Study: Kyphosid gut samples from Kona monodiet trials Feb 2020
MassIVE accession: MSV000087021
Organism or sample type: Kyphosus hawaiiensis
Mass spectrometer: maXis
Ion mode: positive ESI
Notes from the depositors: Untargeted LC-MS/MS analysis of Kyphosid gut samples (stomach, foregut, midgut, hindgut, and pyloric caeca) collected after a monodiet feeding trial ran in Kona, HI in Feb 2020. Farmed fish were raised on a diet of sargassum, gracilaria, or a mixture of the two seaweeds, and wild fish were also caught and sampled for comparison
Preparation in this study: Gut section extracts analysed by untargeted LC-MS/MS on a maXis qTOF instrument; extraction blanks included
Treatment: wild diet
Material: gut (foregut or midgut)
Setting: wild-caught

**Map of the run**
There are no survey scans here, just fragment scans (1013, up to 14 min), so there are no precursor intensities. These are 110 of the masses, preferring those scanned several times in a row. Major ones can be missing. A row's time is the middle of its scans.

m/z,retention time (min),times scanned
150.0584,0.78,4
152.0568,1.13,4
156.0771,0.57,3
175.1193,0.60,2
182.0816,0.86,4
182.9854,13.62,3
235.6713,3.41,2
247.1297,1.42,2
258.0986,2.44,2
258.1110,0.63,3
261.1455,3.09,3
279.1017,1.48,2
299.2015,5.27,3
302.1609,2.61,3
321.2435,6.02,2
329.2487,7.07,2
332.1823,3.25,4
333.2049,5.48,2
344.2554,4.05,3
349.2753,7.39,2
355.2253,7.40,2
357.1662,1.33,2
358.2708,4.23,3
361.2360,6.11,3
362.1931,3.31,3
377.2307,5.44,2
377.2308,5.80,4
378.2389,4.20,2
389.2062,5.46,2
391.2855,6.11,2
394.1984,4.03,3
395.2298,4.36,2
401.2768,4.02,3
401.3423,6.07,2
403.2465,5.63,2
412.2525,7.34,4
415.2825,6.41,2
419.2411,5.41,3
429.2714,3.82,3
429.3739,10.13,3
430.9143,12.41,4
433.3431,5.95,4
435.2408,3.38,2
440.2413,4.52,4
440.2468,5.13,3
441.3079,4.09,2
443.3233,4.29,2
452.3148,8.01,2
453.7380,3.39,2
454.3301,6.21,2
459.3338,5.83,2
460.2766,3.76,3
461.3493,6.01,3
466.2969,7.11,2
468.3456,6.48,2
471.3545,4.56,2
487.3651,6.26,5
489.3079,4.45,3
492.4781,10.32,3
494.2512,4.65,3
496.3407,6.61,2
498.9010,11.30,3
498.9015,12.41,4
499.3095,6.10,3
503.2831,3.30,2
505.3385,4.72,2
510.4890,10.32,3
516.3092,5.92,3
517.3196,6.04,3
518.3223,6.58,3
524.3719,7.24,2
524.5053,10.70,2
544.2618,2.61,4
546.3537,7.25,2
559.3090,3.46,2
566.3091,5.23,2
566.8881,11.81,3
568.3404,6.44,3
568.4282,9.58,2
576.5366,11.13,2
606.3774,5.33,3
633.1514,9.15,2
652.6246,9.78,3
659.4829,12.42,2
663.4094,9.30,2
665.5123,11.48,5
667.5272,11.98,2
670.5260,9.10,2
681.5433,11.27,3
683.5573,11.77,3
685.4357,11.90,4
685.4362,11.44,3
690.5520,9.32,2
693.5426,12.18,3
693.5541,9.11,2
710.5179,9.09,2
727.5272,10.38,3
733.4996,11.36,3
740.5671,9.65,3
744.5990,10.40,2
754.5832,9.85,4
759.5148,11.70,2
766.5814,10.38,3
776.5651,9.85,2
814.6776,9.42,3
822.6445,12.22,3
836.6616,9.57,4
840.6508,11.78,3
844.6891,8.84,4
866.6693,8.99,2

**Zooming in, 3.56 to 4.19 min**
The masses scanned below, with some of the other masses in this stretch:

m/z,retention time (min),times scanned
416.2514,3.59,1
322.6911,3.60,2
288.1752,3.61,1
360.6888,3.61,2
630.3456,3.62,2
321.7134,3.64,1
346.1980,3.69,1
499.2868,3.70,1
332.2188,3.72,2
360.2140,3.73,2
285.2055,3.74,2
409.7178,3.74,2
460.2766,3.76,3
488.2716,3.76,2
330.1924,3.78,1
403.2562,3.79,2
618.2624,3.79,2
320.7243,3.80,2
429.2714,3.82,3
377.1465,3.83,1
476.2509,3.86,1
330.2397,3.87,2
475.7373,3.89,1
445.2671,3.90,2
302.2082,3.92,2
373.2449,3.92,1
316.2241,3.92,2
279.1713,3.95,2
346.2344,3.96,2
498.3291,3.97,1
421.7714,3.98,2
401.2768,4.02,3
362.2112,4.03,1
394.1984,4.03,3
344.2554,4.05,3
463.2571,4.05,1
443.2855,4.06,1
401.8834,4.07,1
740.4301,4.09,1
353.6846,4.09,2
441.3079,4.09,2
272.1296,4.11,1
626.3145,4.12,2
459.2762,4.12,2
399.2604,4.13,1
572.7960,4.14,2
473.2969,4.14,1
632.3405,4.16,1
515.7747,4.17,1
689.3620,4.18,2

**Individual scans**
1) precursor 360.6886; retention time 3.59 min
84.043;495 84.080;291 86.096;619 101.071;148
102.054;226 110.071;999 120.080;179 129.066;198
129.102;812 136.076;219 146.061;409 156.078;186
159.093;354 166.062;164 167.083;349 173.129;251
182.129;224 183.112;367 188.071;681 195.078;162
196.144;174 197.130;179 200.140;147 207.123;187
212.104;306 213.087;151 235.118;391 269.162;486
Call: Small ions: 136.076 C8H10NO+, 129.102 C6H13N2O+, 110.071 C5H8N3+, 102.054 C4H8NO2+, 101.071 C4H9N2O+, 86.096 C5H12N+, 84.080 C5H10N+.

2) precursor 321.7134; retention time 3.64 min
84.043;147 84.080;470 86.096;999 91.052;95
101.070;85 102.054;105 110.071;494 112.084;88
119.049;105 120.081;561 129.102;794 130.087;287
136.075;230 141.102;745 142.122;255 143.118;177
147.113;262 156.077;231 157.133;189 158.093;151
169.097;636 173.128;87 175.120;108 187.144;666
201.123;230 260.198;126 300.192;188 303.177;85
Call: Small ions: 120.081 C8H10N+, 110.071 C5H8N3+, 102.054 C4H8NO2+, 86.096 C5H12N+, 84.080 C5H10N+.

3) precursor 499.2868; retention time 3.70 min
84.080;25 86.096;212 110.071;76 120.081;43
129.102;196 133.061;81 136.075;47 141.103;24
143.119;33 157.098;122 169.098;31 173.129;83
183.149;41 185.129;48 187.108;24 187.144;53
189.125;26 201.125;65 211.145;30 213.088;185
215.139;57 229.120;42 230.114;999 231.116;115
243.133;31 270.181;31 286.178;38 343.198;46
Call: Small ions: 110.071 C5H8N3+, 86.096 C5H12N+.

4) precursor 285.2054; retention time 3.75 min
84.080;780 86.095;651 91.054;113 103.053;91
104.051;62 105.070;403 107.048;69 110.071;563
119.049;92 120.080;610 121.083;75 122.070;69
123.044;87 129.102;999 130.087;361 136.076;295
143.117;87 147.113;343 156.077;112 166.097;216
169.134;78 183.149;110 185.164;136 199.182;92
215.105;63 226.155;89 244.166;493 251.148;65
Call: Small ions: 120.080 C8H10N+, 110.071 C5H8N3+.

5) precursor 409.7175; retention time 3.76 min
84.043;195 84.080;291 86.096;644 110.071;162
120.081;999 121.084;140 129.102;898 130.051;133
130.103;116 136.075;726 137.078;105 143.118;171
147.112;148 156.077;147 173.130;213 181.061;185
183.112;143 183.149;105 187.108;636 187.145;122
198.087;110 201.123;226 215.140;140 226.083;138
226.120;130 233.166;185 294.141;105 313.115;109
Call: Small ions: 147.112 C6H15N2O2+, 136.075 C8H10NO+, 129.102 C6H13N2O+, 120.081 C8H10N+, 110.071 C5H8N3+, 86.096 C5H12N+, 84.080 C5H10N+.

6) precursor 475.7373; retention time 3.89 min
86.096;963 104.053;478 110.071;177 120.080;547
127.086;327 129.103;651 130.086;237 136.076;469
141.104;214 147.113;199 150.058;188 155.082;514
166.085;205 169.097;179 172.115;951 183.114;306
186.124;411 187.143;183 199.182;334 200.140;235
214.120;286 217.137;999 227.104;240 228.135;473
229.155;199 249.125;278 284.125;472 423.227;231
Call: Small ions: 155.082 C7H11N2O2+, 147.113 C6H15N2O2+, 136.076 C8H10NO+, 129.103 C6H13N2O+, 127.086 C6H11N2O+, 120.080 C8H10N+, 110.071 C5H8N3+, 86.096 C5H12N+.

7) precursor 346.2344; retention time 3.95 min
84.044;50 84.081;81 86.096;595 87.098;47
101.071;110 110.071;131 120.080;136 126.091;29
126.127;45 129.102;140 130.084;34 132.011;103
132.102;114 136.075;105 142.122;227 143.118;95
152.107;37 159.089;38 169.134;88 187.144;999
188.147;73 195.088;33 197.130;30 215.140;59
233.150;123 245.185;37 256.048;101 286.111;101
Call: Likely formula C16H31N3O5 ([M+H]+, ion C16H32N3O5+).
Ranked candidates for C16H31N3O5 [M+H]+:
- Thr-Ile-Leu, CCC(C)C(NC(=O)C(N)C(C)O)C(=O)NC(CC(C)C)C(=O)O, p=0.10
- Thr-Ile-Ile, CCC(C)C(NC(=O)C(NC(=O)C(N)C(C)O)C(C)CC)C(=O)O, p=0.08
- Thr-Leu-Ile, CCC(C)C(NC(=O)C(CC(C)C)NC(=O)C(N)C(C)O)C(=O)O, p=0.05
- Thr-Leu-Leu, CC(C)CC(NC(=O)C(CC(C)C)NC(=O)C(N)C(C)O)C(=O)O, p=0.04
- none of these, p=0.73
Assigned peaks:
- 84.044 C4H6NO+
- 84.081 C5H10N+
- 86.096 C5H12N+
- 101.071 C4H9N2O+
- 110.071 C5H8N3+
- 120.080 C8H10N+
- 126.127 C8H16N+
- 129.102 C6H13N2O+
- 132.102 C6H14NO2+
- 136.075 C8H10NO+
- 142.122 C8H16NO+
- 143.118 C7H15N2O+
- 169.134 C9H17N2O+
- 187.144 C9H19N2O2+
- 215.140 C10H19N2O3+
- 233.150 C10H21N2O4+

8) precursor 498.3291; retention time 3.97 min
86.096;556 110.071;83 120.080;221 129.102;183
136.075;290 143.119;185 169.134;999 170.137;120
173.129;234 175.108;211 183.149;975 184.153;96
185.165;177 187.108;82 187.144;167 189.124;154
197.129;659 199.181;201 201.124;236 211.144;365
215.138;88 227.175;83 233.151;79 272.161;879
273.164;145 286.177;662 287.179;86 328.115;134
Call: Tentative composition C24H44N5O6+.
Assigned peaks:
- 86.096 C5H12N+
- 110.071 C5H8N3+
- 120.080 C8H10N+
- 129.102 C6H13N2O+
- 136.075 C8H10NO+
- 169.134 C9H17N2O+
- 173.129 C8H17N2O2+
- 175.108 C7H15N2O3+
- 183.149 C10H19N2O+
- 185.165 C10H21N2O+
- 187.108 C8H15N2O3+
- 187.144 C9H19N2O2+
- 189.124 C8H17N2O3+
- 197.129 C10H17N2O2+
- 199.181 C11H23N2O+
- 201.124 C9H17N2O3+
- 211.144 C11H19N2O2+
- 215.138 C10H19N2O3+
- 227.175 C12H23N2O2+
- 272.161 C12H22N3O4+

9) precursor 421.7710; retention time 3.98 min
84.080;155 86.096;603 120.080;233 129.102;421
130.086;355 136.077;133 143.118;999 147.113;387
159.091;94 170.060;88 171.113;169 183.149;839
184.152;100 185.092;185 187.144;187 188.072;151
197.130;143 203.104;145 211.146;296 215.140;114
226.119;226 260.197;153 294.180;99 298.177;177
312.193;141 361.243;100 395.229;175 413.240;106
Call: Small ions: 171.113 C8H15N2O2+, 147.113 C6H15N2O2+, 143.118 C7H15N2O+, 129.102 C6H13N2O+, 86.096 C5H12N+, 84.080 C5H10N+.

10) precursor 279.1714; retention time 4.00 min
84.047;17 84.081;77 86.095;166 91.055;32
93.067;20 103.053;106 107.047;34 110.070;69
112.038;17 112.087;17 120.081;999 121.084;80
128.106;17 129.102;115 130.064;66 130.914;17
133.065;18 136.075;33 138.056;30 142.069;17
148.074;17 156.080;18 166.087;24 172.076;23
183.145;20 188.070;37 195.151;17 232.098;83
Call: Tentatively 2-[[(2S)-2-amino-3-phenylpropanoyl]amino]hexanoic acid, CCCCC(NC(=O)C(N)Cc1ccccc1)C(=O)O or a related isomer (C15H22N2O3, [M+H]+). A better scan would help confirm this.
Assigned peaks:
- 84.081 C5H10N+
- 86.095 C5H12N+
- 120.081 C8H10N+
- 129.102 C6H13N2O+
- 130.064 C9H8N+

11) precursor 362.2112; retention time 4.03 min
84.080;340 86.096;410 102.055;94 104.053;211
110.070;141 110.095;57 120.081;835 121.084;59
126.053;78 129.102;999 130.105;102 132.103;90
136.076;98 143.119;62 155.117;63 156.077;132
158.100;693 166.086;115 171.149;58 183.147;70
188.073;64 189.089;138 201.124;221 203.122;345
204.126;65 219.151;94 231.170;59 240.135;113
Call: Likely formula C16H31N3O4S ([M+H]+, ion C16H32N3O4S+).
Assigned peaks:
- 84.080 C5H10N+
- 86.096 C5H12N+
- 102.055 C4H8NO2+
- 104.053 C4H10NS+
- 110.070 C5H8N3+
- 120.081 C8H10N+
- 129.102 C6H13N2O+
- 132.103 C6H14NO2+
- 136.076 C8H10NO+
- 143.119 C7H15N2O+
- 155.117 C8H15N2O+
- 156.077 C6H10N3O2+
- 158.100 C8H16NS+
- 166.086 C9H12NO2+
- 171.149 C9H19N2O+
- 188.073 C8H14NO2S+
- 189.089 C10H11N3O+•
- 231.170 C11H23N2O3+

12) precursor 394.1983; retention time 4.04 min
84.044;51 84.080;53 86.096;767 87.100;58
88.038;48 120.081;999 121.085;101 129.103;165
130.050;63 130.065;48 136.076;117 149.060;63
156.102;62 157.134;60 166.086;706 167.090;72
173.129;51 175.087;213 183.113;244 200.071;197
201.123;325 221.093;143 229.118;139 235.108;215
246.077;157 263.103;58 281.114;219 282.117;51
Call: Likely formula C19H27N3O6 ([M+H]+, ion C19H28N3O6+).
Assigned peaks:
- 84.044 C4H6NO+
- 84.080 C5H10N+
- 86.096 C5H12N+
- 88.038 C3H6NO2+
- 120.081 C8H10N+
- 129.103 C6H13N2O+
- 130.050 C5H8NO3+
- 130.065 C9H8N+
- 136.076 C8H10NO+
- 149.060 C9H9O2+
- 156.102 C8H14NO2+
- 157.134 C8H17N2O+
- 166.086 C9H12NO2+
- 173.129 C8H17N2O2+
- 175.087 C10H11N2O+
- 183.113 C9H15N2O2+
- 201.123 C9H17N2O3+
- 221.093 C11H13N2O3+
- 229.118 C10H17N2O4+
- 235.108 C12H15N2O3+
- 246.077 C13H12NO4+
- 263.103 C13H15N2O4+
- 281.114 C13H17N2O5+

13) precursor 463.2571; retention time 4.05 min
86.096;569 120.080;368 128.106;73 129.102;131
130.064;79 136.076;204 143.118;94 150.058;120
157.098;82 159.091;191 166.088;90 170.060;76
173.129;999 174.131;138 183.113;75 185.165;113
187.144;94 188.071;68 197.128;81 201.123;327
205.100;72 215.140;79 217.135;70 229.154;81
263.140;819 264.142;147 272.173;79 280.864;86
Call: Likely formula C23H34N4O6 ([M+H]+, ion C23H35N4O6+).
Ranked candidates for C23H34N4O6 [M+H]+:
- CCC(C)C(NC(=O)C(N)CO)C(=O)N1CCCC1C(=O)NC(Cc1ccccc1)C(=O)O (in silico), p=0.06
- CC(C)CC(NC(=O)C(N)CO)C(=O)N1CCCC1C(=O)NC(Cc1ccccc1)C(=O)O (in silico), p=0.05
- none of these, p=0.89
Assigned peaks:
- 86.096 C5H12N+
- 120.080 C8H10N+
- 129.102 C6H13N2O+
- 136.076 C8H10NO+
- 143.118 C7H15N2O+
- 157.098 C7H13N2O2+
- 159.091 C10H11N2+
- 170.060 C11H8NO+
- 173.129 C8H17N2O2+
- 183.113 C9H15N2O2+
- 185.165 C10H21N2O+
- 187.144 C9H19N2O2+
- 197.128 C10H17N2O2+
- 201.123 C9H17N2O3+
- 205.100 C16H13+
- 229.154 C11H21N2O3+

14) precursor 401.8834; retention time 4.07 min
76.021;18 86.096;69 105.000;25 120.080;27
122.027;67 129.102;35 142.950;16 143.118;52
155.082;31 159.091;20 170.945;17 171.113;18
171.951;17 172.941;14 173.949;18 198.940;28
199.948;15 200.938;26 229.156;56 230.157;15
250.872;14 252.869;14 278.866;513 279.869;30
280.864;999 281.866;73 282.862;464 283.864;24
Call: Reads as inorganic or metal-containing ion.

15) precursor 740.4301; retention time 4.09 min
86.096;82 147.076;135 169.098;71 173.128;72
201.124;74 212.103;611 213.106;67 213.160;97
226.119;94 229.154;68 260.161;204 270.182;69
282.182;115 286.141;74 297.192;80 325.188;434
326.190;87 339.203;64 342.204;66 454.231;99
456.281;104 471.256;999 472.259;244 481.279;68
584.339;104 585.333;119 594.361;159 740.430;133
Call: Likely formula C33H57N9O10 ([M+H]+, ion C33H58N9O10+).
Assigned peaks:
- 86.096 C5H12N+
- 147.076 C5H11N2O3+
- 169.098 C8H13N2O2+
- 173.128 C8H17N2O2+
- 212.103 C9H14N3O3+
- 213.160 C11H21N2O2+
- 226.119 C10H16N3O3+
- 229.154 C11H21N2O3+
- 282.182 C14H24N3O3+
- 286.141 C13H16N7O+
- 325.188 C16H21N8+
- 481.279 C26H41O8+
- 584.339 C26H46N7O8+
- 585.333 C25H45N8O8+
- 740.430 C33H58N9O10+ precursor

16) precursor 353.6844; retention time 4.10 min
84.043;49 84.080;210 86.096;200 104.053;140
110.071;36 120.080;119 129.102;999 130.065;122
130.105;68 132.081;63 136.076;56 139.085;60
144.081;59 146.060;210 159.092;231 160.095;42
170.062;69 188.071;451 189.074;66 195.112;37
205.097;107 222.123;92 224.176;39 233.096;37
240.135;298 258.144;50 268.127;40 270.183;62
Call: Small ions: 144.081 C10H10N+, 136.076 C8H10NO+, 132.081 C9H10N+, 130.065 C9H8N+, 129.102 C6H13N2O+, 86.096 C5H12N+, 84.080 C5H10N+.

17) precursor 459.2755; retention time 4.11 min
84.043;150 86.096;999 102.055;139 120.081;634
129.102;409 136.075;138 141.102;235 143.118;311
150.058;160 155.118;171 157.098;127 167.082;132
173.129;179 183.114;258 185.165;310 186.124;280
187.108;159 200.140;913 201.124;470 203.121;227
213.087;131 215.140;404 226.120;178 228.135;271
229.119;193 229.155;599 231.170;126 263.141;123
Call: Small ions: 167.082 C8H11N2O2+, 155.118 C8H15N2O+, 143.118 C7H15N2O+, 141.102 C7H13N2O+, 136.075 C8H10NO+, 129.102 C6H13N2O+, 120.081 C8H10N+, 102.055 C4H8NO2+, 86.096 C5H12N+.

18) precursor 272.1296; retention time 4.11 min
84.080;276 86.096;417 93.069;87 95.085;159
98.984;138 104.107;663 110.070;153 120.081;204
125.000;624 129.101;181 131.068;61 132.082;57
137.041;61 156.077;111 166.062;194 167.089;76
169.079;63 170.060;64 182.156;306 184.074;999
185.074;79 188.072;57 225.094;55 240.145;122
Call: Small ions: 104.107 C5H14NO+, 95.085 C7H11+, 86.096 C5H12N+.

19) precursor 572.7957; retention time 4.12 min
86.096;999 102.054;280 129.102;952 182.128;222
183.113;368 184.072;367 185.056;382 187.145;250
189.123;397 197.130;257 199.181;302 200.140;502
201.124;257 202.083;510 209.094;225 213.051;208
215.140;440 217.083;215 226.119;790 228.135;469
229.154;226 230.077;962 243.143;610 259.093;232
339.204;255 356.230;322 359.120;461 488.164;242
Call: Small ions: 129.102 C6H13N2O+, 86.096 C5H12N+.

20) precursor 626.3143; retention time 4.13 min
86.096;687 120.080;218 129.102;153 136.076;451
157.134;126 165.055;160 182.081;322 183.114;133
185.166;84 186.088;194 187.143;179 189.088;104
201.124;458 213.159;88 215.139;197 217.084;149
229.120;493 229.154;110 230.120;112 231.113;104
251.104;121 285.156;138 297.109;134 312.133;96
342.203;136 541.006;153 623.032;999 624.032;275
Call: Small ions: 157.134 C8H17N2O+, 136.076 C8H10NO+, 120.080 C8H10N+.

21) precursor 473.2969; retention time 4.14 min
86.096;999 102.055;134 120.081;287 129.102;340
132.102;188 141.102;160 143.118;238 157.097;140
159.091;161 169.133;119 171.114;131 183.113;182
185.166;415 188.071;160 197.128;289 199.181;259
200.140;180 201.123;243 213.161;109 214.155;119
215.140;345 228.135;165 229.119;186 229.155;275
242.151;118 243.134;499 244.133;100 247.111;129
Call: The ion is C22H41N4O7+. A better scan would help confirm this.
Assigned peaks:
- 86.096 C5H12N+
- 102.055 C4H8NO2+
- 120.081 C8H10N+
- 129.102 C6H13N2O+
- 132.102 C6H14NO2+
- 141.102 C7H13N2O+
- 143.118 C7H15N2O+
- 157.097 C7H13N2O2+
- 159.091 C10H11N2+
- 169.133 C9H17N2O+
- 183.113 C9H15N2O2+
- 188.071 C11H10NO2+
- 197.128 C10H17N2O2+
- 199.181 C11H23N2O+
- 200.140 C9H18N3O2+
- 201.123 C9H17N2O3+
- 214.155 C10H20N3O2+
- 229.119 C10H17N2O4+
- 229.155 C11H21N2O3+
- 243.134 C11H19N2O4+
- 244.133 C15H18NO2+
- 247.111 C18H15O+

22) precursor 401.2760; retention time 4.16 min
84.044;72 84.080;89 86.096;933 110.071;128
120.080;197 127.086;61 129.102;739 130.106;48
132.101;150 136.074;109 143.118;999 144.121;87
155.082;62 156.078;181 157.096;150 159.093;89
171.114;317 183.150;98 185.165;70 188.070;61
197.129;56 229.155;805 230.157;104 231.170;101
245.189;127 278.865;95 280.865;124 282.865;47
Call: Likely formula C19H36N4O5 ([M+H]+, ion C19H37N4O5+).
Assigned peaks:
- 84.044 C4H6NO+
- 84.080 C5H10N+
- 86.096 C5H12N+
- 110.071 C5H8N3+
- 120.080 C8H10N+
- 127.086 C6H11N2O+
- 129.102 C6H13N2O+
- 132.101 C6H14NO2+
- 136.074 C6H8N4+•
- 143.118 C7H15N2O+
- 157.096 C7H13N2O2+
- 171.114 C8H15N2O2+
- 185.165 C10H21N2O+
- 188.070 C11H10NO2+
- 197.129 C10H17N2O2+
- 229.155 C11H21N2O3+
- 231.170 C11H23N2O3+
- 245.189 C17H25O+

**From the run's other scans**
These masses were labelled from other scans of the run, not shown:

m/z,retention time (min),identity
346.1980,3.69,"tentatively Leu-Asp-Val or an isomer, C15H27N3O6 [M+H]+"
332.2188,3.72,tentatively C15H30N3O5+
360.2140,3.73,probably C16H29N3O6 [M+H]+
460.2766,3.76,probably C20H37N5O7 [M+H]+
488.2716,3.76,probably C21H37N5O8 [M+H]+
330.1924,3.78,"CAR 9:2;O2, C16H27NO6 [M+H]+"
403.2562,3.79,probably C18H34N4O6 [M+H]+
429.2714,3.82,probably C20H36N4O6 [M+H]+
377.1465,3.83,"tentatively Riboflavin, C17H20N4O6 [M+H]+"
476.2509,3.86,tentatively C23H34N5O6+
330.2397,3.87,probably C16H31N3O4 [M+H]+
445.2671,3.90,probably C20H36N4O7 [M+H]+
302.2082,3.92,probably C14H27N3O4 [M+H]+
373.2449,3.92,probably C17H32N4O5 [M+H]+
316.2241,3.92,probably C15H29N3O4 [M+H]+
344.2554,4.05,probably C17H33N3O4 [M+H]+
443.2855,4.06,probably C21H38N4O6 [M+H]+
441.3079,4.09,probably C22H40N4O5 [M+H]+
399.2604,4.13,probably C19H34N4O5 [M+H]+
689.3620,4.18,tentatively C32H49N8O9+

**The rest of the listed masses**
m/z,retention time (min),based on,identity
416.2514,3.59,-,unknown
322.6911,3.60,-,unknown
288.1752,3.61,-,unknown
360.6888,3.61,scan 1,unknown
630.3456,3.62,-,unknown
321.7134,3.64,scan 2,unknown
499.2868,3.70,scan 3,unknown
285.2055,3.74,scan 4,unknown
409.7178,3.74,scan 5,unknown
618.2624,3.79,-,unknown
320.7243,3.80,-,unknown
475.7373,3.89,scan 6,unknown
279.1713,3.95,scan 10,"tentatively 2-[[(2S)-2-amino-3-phenylpropanoyl]amino]hexanoic acid or an isomer, C15H22N2O3 [M+H]+"
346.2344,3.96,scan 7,probably C16H31N3O5 [M+H]+
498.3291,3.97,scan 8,tentatively C24H44N5O6+
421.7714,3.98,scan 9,unknown
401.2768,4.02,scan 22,probably C19H36N4O5 [M+H]+
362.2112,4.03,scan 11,probably C16H31N3O4S [M+H]+
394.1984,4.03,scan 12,probably C19H27N3O6 [M+H]+
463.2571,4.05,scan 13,probably C23H34N4O6 [M+H]+
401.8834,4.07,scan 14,probably an inorganic or metal-containing ion
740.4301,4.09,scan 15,probably C33H57N9O10 [M+H]+
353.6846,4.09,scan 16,unknown
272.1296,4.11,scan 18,unknown
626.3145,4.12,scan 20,unknown
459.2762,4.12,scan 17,unknown
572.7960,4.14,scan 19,unknown
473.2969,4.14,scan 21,probably C22H41N4O7+
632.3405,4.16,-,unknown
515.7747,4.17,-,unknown